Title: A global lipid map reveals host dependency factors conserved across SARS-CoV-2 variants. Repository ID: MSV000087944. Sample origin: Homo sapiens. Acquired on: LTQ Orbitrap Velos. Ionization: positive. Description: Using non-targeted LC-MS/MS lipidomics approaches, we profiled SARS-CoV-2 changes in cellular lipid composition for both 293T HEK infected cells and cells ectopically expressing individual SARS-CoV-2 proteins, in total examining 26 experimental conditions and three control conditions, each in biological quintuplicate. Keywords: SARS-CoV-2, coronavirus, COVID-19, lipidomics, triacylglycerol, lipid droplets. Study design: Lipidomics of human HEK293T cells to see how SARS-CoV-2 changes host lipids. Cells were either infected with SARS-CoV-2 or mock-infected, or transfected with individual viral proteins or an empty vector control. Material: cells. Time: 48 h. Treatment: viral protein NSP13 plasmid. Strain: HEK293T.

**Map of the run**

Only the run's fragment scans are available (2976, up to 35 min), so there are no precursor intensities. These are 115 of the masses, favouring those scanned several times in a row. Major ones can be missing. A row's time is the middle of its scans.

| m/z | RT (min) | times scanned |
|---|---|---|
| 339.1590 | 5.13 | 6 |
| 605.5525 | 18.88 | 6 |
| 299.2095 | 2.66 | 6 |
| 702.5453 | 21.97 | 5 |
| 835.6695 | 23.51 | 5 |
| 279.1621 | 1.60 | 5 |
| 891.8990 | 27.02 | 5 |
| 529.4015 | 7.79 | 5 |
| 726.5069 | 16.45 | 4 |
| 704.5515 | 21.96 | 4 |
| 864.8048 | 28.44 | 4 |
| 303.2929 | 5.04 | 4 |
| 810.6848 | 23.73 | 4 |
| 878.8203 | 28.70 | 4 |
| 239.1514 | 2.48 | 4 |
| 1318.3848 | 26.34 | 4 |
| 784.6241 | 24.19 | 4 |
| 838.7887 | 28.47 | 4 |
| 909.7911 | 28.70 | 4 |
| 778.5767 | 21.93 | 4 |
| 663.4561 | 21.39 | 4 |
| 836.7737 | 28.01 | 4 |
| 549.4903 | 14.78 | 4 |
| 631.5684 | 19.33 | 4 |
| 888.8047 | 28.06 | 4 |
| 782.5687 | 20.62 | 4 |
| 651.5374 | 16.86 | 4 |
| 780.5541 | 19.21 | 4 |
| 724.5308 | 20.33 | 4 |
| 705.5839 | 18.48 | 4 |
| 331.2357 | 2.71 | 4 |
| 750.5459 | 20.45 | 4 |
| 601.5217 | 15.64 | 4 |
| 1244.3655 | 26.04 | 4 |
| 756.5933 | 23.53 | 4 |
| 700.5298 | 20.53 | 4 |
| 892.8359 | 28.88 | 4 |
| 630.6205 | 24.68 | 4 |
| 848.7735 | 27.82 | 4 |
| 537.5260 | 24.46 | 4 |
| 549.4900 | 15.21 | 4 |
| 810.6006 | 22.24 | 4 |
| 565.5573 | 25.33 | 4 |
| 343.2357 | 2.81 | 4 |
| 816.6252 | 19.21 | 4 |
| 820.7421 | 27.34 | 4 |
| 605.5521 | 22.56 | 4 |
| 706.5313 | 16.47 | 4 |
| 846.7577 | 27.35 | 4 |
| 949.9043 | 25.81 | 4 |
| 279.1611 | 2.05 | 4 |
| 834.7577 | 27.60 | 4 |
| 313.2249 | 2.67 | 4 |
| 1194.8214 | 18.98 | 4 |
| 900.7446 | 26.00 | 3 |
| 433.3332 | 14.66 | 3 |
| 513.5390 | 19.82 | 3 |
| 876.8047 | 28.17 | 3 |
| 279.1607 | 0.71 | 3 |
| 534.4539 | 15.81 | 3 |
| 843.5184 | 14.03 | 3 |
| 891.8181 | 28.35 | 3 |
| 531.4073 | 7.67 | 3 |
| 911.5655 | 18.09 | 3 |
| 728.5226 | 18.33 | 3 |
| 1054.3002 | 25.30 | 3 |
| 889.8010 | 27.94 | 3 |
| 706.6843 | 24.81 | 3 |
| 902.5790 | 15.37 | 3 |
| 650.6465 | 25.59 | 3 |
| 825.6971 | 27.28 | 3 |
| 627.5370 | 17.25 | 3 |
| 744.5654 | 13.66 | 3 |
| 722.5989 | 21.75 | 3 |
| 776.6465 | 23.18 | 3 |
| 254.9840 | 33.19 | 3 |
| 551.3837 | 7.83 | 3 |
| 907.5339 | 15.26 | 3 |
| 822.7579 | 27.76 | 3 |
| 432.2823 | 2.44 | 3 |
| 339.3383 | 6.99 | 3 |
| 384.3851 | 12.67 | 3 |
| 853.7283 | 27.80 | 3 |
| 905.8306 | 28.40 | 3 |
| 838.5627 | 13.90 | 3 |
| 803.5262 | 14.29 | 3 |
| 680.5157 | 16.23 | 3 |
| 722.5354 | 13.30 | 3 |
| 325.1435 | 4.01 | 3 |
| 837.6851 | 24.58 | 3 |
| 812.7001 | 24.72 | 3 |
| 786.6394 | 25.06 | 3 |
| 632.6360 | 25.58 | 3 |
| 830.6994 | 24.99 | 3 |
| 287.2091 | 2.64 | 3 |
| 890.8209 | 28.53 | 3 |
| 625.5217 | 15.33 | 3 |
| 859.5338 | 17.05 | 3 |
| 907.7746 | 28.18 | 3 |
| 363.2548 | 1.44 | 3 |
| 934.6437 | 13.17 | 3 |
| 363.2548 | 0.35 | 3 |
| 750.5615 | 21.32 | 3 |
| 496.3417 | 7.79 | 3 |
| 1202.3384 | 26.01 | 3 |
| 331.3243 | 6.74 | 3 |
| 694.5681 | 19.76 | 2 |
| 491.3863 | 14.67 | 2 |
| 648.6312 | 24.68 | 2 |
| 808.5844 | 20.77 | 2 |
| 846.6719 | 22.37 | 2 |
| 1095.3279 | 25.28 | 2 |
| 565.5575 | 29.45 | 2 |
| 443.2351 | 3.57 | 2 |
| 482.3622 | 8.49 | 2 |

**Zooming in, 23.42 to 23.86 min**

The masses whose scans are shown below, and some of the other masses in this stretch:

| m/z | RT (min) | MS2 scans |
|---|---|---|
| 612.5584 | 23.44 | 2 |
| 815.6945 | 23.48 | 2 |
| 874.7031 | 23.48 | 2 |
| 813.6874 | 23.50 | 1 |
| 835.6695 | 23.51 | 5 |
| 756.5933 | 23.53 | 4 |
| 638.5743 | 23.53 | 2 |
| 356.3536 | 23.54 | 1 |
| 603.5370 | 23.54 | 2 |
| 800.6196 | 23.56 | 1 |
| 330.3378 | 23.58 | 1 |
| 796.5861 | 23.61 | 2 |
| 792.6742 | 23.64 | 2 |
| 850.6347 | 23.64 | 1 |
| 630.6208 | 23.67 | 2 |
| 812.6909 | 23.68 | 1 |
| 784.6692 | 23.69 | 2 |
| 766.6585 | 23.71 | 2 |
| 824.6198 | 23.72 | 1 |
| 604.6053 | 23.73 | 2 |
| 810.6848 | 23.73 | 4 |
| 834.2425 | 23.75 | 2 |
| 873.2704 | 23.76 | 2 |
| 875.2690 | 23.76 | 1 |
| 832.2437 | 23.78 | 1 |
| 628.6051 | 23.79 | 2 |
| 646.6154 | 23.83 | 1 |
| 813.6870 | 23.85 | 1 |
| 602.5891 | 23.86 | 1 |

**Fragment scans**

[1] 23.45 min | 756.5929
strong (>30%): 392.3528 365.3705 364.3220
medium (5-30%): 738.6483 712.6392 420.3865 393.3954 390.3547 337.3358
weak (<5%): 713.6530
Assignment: Ion formula probably C43H83NO7P+. Class: Glycerophospholipids. A better scan would help confirm this.
Assigned peaks: m/z 420.3865 C27H50NO2+ | m/z 392.3528 C25H46NO2+ | m/z 364.3220 C23H42NO2+

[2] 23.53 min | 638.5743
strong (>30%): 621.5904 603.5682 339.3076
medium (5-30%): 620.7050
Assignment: Composition C39H76NO5+; not identified further. A better scan would help confirm this. Much of the strong signal is not assigned to this ion.

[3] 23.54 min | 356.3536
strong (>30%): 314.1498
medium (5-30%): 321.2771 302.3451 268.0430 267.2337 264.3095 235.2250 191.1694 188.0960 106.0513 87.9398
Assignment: Ion formula probably C22H46NO2+. Much of the strong signal is not assigned to this ion.

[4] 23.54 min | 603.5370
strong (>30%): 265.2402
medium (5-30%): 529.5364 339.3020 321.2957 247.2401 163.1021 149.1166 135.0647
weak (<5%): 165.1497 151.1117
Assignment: Ion formula probably C39H71O4+. A better scan would help confirm this. Much of the strong signal is not assigned to this ion.

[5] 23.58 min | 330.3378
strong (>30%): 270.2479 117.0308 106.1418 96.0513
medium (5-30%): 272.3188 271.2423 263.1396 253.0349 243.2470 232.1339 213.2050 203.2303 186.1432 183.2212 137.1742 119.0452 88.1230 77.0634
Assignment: Ion formula probably C20H44NO2+. Much of the strong signal is not assigned to this ion.

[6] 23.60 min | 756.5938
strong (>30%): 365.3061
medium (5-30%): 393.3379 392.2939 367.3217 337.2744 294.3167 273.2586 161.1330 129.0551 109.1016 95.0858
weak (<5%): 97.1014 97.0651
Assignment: Composition C43H83NO7P+; not identified further.
Assigned peaks: m/z 393.3379 C25H45O3+ | m/z 392.2939 C20H43NO4P+ | m/z 367.3217 C23H43O3+ | m/z 365.3061 C23H41O3+ | m/z 337.2744 C21H37O3+ | m/z 294.3167 C20H40N+ | m/z 273.2586 C20H33+ | m/z 161.1330 C12H17+ | m/z 129.0551 C6H9O3+ | m/z 109.1016 C8H13+ | m/z 97.1014 C7H13+ | m/z 97.0651 C6H9O+ | m/z 95.0858 C7H11+

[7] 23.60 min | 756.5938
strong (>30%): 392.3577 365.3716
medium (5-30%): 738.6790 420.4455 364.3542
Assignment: Ion formula probably C43H83NO7P+. A better scan would help confirm this.

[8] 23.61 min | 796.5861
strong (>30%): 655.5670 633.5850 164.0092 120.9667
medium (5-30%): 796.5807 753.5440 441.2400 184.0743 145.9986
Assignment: Ion formula probably C43H84NNaO8P+. Class: Glycerophospholipids.
Assigned peaks: m/z 796.5807 precursor | m/z 753.5440 C41H79NaO8P+ (loss of C2H5N) | m/z 655.5670 C41H76NaO4+ | m/z 633.5850 C41H77O4+ | m/z 441.2400 C21H39NaO6P+ | m/z 164.0092 C2H8NNaO4P+ | m/z 145.9986 C2H6NNaO3P+

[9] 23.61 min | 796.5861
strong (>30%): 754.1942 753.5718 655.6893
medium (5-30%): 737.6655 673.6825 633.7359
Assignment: Ion formula probably C43H84NNaO8P+. A better scan would help confirm this. Much of the strong signal is not assigned to this ion.

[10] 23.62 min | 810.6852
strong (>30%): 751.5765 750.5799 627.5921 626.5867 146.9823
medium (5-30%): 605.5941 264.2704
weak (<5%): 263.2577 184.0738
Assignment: Ion formula probably C48H92NO8+.

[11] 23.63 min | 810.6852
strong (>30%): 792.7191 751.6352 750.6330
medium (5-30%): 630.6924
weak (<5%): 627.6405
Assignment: Tentatively the lipid HexCer 42:1;O3 (C48H93NO9, [M+H-H2O]+).

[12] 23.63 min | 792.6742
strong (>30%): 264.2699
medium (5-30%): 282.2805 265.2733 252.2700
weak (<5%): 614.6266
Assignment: Probably HexCer 42:2;O2, C48H91NO8, as [M+H-H2O]+.
Assigned peaks: m/z 614.6266 C42H80NO+ | m/z 282.2805 C18H36NO+ | m/z 264.2699 C18H34N+ | m/z 252.2700 C17H34N+

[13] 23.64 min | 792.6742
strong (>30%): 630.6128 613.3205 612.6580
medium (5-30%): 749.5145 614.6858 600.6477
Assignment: Tentatively the lipid HexCer 42:2;O2 (C48H91NO8, [M+H-H2O]+).
Assigned peaks: m/z 630.6128 C46H78+• | m/z 600.6477 C42H82N+

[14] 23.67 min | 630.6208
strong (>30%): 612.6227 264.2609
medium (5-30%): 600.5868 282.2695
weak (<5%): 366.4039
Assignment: Ion formula probably C42H80NO2+. Much of the strong signal is not assigned to this ion.

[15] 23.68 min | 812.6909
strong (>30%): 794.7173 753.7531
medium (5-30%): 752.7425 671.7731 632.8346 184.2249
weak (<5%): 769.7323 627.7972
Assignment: Ion formula probably C48H92NO8+. The selected precursor is its M+2 isotope peak.

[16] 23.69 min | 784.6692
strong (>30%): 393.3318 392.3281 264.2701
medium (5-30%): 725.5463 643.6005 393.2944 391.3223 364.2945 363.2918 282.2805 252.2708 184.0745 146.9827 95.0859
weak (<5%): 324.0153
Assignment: Fragments are those of a hexosylceramide. Mass fits HexCer 18:1;O2/22:0, C46H89NO8, as [M+H]+.
Assigned peaks: m/z 391.3223 C25H43O3+ | m/z 363.2918 C23H39O3+ | m/z 282.2805 C18H36NO+ | m/z 264.2701 C18H34N+ | m/z 95.0859 C7H11+

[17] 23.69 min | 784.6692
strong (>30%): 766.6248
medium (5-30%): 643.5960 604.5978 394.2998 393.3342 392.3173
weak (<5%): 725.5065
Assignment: Ion formula probably C46H90NO8+. A better scan would help confirm this.

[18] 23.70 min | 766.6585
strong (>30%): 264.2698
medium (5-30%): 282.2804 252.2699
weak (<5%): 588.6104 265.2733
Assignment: C46H88NO7+; most likely C46H89NO8 as [M+H-H2O]+. No structure assigned.
Assigned peaks: m/z 588.6104 C40H78NO+ | m/z 282.2804 C18H36NO+ | m/z 264.2698 C18H34N+ | m/z 252.2699 C17H34N+

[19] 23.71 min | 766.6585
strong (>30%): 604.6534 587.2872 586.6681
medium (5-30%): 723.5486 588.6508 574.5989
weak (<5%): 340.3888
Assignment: Composition C46H88NO7+; not identified further. A better scan would help confirm this. Much of the strong signal is not assigned to this ion.

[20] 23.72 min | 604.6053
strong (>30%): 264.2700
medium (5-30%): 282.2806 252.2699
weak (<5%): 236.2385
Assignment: Fragments are those of a ceramide. Mass fits Cer 18:1;O2/22:0, C40H79NO3, as [M+H-H2O]+.
Assigned peaks: m/z 282.2806 C18H36NO+ | m/z 264.2700 C18H34N+ | m/z 252.2699 C17H34N+ | m/z 236.2385 C16H30N+

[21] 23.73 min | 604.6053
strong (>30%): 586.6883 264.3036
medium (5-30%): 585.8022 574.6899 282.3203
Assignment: Composition C40H78NO2+; not identified further. A better scan would help confirm this. Much of the strong signal is not assigned to this ion.

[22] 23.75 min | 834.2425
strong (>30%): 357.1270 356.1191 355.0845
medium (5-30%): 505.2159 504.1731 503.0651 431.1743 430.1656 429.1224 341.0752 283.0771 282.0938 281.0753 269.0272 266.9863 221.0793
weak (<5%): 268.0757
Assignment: Likely siloxane background ion. A better scan would help confirm this.

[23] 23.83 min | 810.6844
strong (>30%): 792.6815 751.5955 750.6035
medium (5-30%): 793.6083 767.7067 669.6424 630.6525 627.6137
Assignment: Ion formula probably C48H92NO8+. A better scan would help confirm this.

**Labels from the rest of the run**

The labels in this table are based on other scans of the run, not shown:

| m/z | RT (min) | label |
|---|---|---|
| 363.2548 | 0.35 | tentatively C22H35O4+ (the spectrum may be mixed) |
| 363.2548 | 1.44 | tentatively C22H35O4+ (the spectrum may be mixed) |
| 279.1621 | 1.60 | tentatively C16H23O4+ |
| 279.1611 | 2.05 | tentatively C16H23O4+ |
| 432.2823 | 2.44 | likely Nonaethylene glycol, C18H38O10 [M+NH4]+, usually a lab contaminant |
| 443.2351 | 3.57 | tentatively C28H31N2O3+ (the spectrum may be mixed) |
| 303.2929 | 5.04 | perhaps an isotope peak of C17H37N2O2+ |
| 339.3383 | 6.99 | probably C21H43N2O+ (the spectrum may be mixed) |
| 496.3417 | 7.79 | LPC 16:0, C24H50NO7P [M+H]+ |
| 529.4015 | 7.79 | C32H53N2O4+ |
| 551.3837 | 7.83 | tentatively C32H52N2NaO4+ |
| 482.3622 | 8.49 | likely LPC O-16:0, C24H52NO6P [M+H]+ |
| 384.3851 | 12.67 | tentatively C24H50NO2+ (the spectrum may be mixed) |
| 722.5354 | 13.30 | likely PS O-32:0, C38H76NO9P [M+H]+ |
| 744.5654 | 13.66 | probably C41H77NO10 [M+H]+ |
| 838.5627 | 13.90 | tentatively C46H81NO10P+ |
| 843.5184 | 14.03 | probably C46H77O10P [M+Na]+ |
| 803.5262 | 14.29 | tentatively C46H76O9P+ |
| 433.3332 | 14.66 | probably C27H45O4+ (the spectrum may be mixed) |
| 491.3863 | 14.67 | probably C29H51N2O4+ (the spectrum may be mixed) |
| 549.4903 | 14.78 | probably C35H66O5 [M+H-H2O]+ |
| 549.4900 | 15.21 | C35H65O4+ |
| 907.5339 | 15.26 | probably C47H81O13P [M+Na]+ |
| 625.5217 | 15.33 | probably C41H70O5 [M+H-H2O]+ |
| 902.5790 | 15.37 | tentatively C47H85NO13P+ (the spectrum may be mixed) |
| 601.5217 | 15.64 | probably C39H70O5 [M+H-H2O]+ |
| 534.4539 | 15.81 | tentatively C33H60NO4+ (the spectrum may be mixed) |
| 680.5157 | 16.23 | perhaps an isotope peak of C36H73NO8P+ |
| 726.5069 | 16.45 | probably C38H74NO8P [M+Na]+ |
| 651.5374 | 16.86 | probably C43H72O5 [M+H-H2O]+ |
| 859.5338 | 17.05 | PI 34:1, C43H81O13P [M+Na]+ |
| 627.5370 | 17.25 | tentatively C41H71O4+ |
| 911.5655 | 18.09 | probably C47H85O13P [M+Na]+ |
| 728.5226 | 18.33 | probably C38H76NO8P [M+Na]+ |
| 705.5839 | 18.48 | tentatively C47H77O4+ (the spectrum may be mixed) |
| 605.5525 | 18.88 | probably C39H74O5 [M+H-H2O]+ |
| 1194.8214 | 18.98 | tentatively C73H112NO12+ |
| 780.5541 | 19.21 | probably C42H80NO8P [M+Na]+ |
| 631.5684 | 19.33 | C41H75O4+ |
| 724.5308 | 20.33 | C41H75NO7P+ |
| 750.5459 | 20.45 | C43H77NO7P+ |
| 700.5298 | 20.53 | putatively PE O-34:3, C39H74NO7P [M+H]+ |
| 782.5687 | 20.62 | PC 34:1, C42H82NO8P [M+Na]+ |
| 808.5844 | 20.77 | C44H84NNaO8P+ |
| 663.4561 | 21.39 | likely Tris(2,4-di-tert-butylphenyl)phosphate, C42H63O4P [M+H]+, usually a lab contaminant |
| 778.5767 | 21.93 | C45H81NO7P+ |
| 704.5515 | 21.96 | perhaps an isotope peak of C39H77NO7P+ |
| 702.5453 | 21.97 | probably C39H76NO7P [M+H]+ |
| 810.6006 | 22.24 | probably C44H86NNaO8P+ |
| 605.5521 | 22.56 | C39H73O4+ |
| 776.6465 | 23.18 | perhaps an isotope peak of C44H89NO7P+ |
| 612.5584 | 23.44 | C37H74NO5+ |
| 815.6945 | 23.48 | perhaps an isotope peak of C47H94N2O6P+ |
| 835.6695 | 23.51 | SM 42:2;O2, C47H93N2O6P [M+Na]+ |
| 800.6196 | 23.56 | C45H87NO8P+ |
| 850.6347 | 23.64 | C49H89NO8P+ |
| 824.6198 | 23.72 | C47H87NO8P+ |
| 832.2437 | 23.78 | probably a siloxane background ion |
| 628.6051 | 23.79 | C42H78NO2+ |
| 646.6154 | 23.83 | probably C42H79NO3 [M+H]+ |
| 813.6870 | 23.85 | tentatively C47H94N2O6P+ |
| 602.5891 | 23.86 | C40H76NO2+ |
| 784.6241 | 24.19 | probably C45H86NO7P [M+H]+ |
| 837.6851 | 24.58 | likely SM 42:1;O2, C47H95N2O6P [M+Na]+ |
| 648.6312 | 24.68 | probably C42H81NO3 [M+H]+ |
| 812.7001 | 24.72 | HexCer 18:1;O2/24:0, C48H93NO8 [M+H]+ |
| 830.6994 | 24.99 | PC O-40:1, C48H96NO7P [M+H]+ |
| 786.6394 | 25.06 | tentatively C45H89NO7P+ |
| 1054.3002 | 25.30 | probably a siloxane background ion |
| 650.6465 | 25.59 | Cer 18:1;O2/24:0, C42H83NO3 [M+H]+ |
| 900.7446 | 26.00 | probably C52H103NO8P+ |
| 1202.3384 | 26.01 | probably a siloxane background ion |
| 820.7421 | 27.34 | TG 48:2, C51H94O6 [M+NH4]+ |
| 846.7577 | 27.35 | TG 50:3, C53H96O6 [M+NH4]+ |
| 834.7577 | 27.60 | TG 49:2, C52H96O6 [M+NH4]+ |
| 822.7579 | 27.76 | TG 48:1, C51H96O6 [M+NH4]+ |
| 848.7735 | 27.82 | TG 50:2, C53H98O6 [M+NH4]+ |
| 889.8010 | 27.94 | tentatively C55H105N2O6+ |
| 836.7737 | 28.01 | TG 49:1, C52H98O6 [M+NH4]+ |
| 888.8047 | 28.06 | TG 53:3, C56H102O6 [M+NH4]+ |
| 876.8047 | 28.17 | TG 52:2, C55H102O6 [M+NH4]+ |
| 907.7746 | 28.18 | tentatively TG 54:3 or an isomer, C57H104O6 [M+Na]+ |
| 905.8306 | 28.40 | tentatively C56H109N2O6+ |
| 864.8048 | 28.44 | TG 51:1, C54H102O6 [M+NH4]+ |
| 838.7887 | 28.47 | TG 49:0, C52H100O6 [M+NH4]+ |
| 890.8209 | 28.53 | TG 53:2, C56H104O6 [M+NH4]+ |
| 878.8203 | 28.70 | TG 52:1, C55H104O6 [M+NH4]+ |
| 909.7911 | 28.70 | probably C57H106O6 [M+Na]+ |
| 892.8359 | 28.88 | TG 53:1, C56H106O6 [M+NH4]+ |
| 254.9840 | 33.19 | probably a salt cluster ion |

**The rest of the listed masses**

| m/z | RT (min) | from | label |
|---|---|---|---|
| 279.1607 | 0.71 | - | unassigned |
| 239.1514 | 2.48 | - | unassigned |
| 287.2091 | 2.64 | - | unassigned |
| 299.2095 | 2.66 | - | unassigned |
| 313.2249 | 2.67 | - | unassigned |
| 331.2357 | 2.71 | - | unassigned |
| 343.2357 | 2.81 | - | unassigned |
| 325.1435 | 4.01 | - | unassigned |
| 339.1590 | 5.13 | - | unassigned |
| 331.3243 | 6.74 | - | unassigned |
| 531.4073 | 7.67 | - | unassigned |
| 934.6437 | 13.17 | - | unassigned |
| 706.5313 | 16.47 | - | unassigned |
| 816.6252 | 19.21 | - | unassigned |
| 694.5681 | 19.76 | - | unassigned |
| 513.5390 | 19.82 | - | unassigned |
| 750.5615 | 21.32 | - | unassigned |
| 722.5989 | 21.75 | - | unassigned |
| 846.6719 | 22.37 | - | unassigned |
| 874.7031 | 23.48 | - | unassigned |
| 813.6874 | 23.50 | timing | probably [M+H]+ of the molecule that gives 835.6695 (SM 42:2;O2) |
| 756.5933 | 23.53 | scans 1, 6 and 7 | tentatively C43H83NO7P+ |
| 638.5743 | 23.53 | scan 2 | probably C39H76NO5+ (the spectrum may be mixed) |
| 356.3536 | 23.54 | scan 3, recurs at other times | tentatively C22H46NO2+ (the spectrum may be mixed) (perhaps background, or a peak's tail) |
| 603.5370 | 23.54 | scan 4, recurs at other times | tentatively C39H71O4+ (the spectrum may be mixed) (perhaps background, or a peak's tail) |
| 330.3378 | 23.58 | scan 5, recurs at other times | tentatively C20H44NO2+ (the spectrum may be mixed) (perhaps background, or a peak's tail) |
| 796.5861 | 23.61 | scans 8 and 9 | tentatively C43H84NNaO8P+ |
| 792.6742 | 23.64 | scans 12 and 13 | likely HexCer 42:2;O2, C48H91NO8 [M+H-H2O]+ |
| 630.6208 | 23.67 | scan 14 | tentatively C42H80NO2+ (the spectrum may be mixed) |
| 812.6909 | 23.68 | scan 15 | perhaps an isotope peak of C48H92NO8+ |
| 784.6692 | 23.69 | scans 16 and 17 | HexCer 18:1;O2/22:0, C46H89NO8 [M+H]+ |
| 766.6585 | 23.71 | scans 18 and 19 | probably C46H89NO8 [M+H-H2O]+ |
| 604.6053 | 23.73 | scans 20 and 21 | Cer 18:1;O2/22:0, C40H79NO3 [M+H-H2O]+ |
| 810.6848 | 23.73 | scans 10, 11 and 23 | tentatively HexCer 42:1;O3, C48H93NO9 [M+H-H2O]+ |
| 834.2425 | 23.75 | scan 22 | probably a siloxane background ion |
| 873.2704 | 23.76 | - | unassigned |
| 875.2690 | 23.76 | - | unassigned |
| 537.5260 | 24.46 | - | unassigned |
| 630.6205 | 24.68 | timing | probably [M+H-H2O]+ of the molecule that gives 648.6312 (C42H81NO3) |
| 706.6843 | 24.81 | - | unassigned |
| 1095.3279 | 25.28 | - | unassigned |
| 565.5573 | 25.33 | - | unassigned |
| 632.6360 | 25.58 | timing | probably [M+H-H2O]+ of the molecule that gives 650.6465 (Cer 18:1;O2/24:0) |
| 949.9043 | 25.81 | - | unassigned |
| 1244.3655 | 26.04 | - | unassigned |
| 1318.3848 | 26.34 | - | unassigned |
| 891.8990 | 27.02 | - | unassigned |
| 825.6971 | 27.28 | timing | probably [M+Na]+ of the molecule that gives 820.7421 (TG 48:2) |
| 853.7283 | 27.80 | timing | probably [M+Na]+ of the molecule that gives 848.7735 (TG 50:2) |
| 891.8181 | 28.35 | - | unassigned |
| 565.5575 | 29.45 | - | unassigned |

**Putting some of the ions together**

- At 23.51 min, 2 masses probably come from one molecule, SM 42:2;O2 (C47H93N2O6P): 835.6695 [M+Na]+ and 813.6874 [M+H]+.
- At 24.68 min, 2 masses probably come from one molecule, C42H81NO3: 648.6312 [M+H]+ and 630.6205 [M+H-H2O]+.
- At 25.59 min, 2 masses probably come from one molecule, Cer 18:1;O2/24:0 (C42H83NO3): 650.6465 [M+H]+ and 632.6360 [M+H-H2O]+.
- At 27.34 min, 2 masses probably come from one molecule, TG 48:2 (C51H94O6): 820.7421 [M+NH4]+ and 825.6971 [M+Na]+.
- At 27.82 min, 2 masses probably come from one molecule, TG 50:2 (C53H98O6): 848.7735 [M+NH4]+ and 853.7283 [M+Na]+.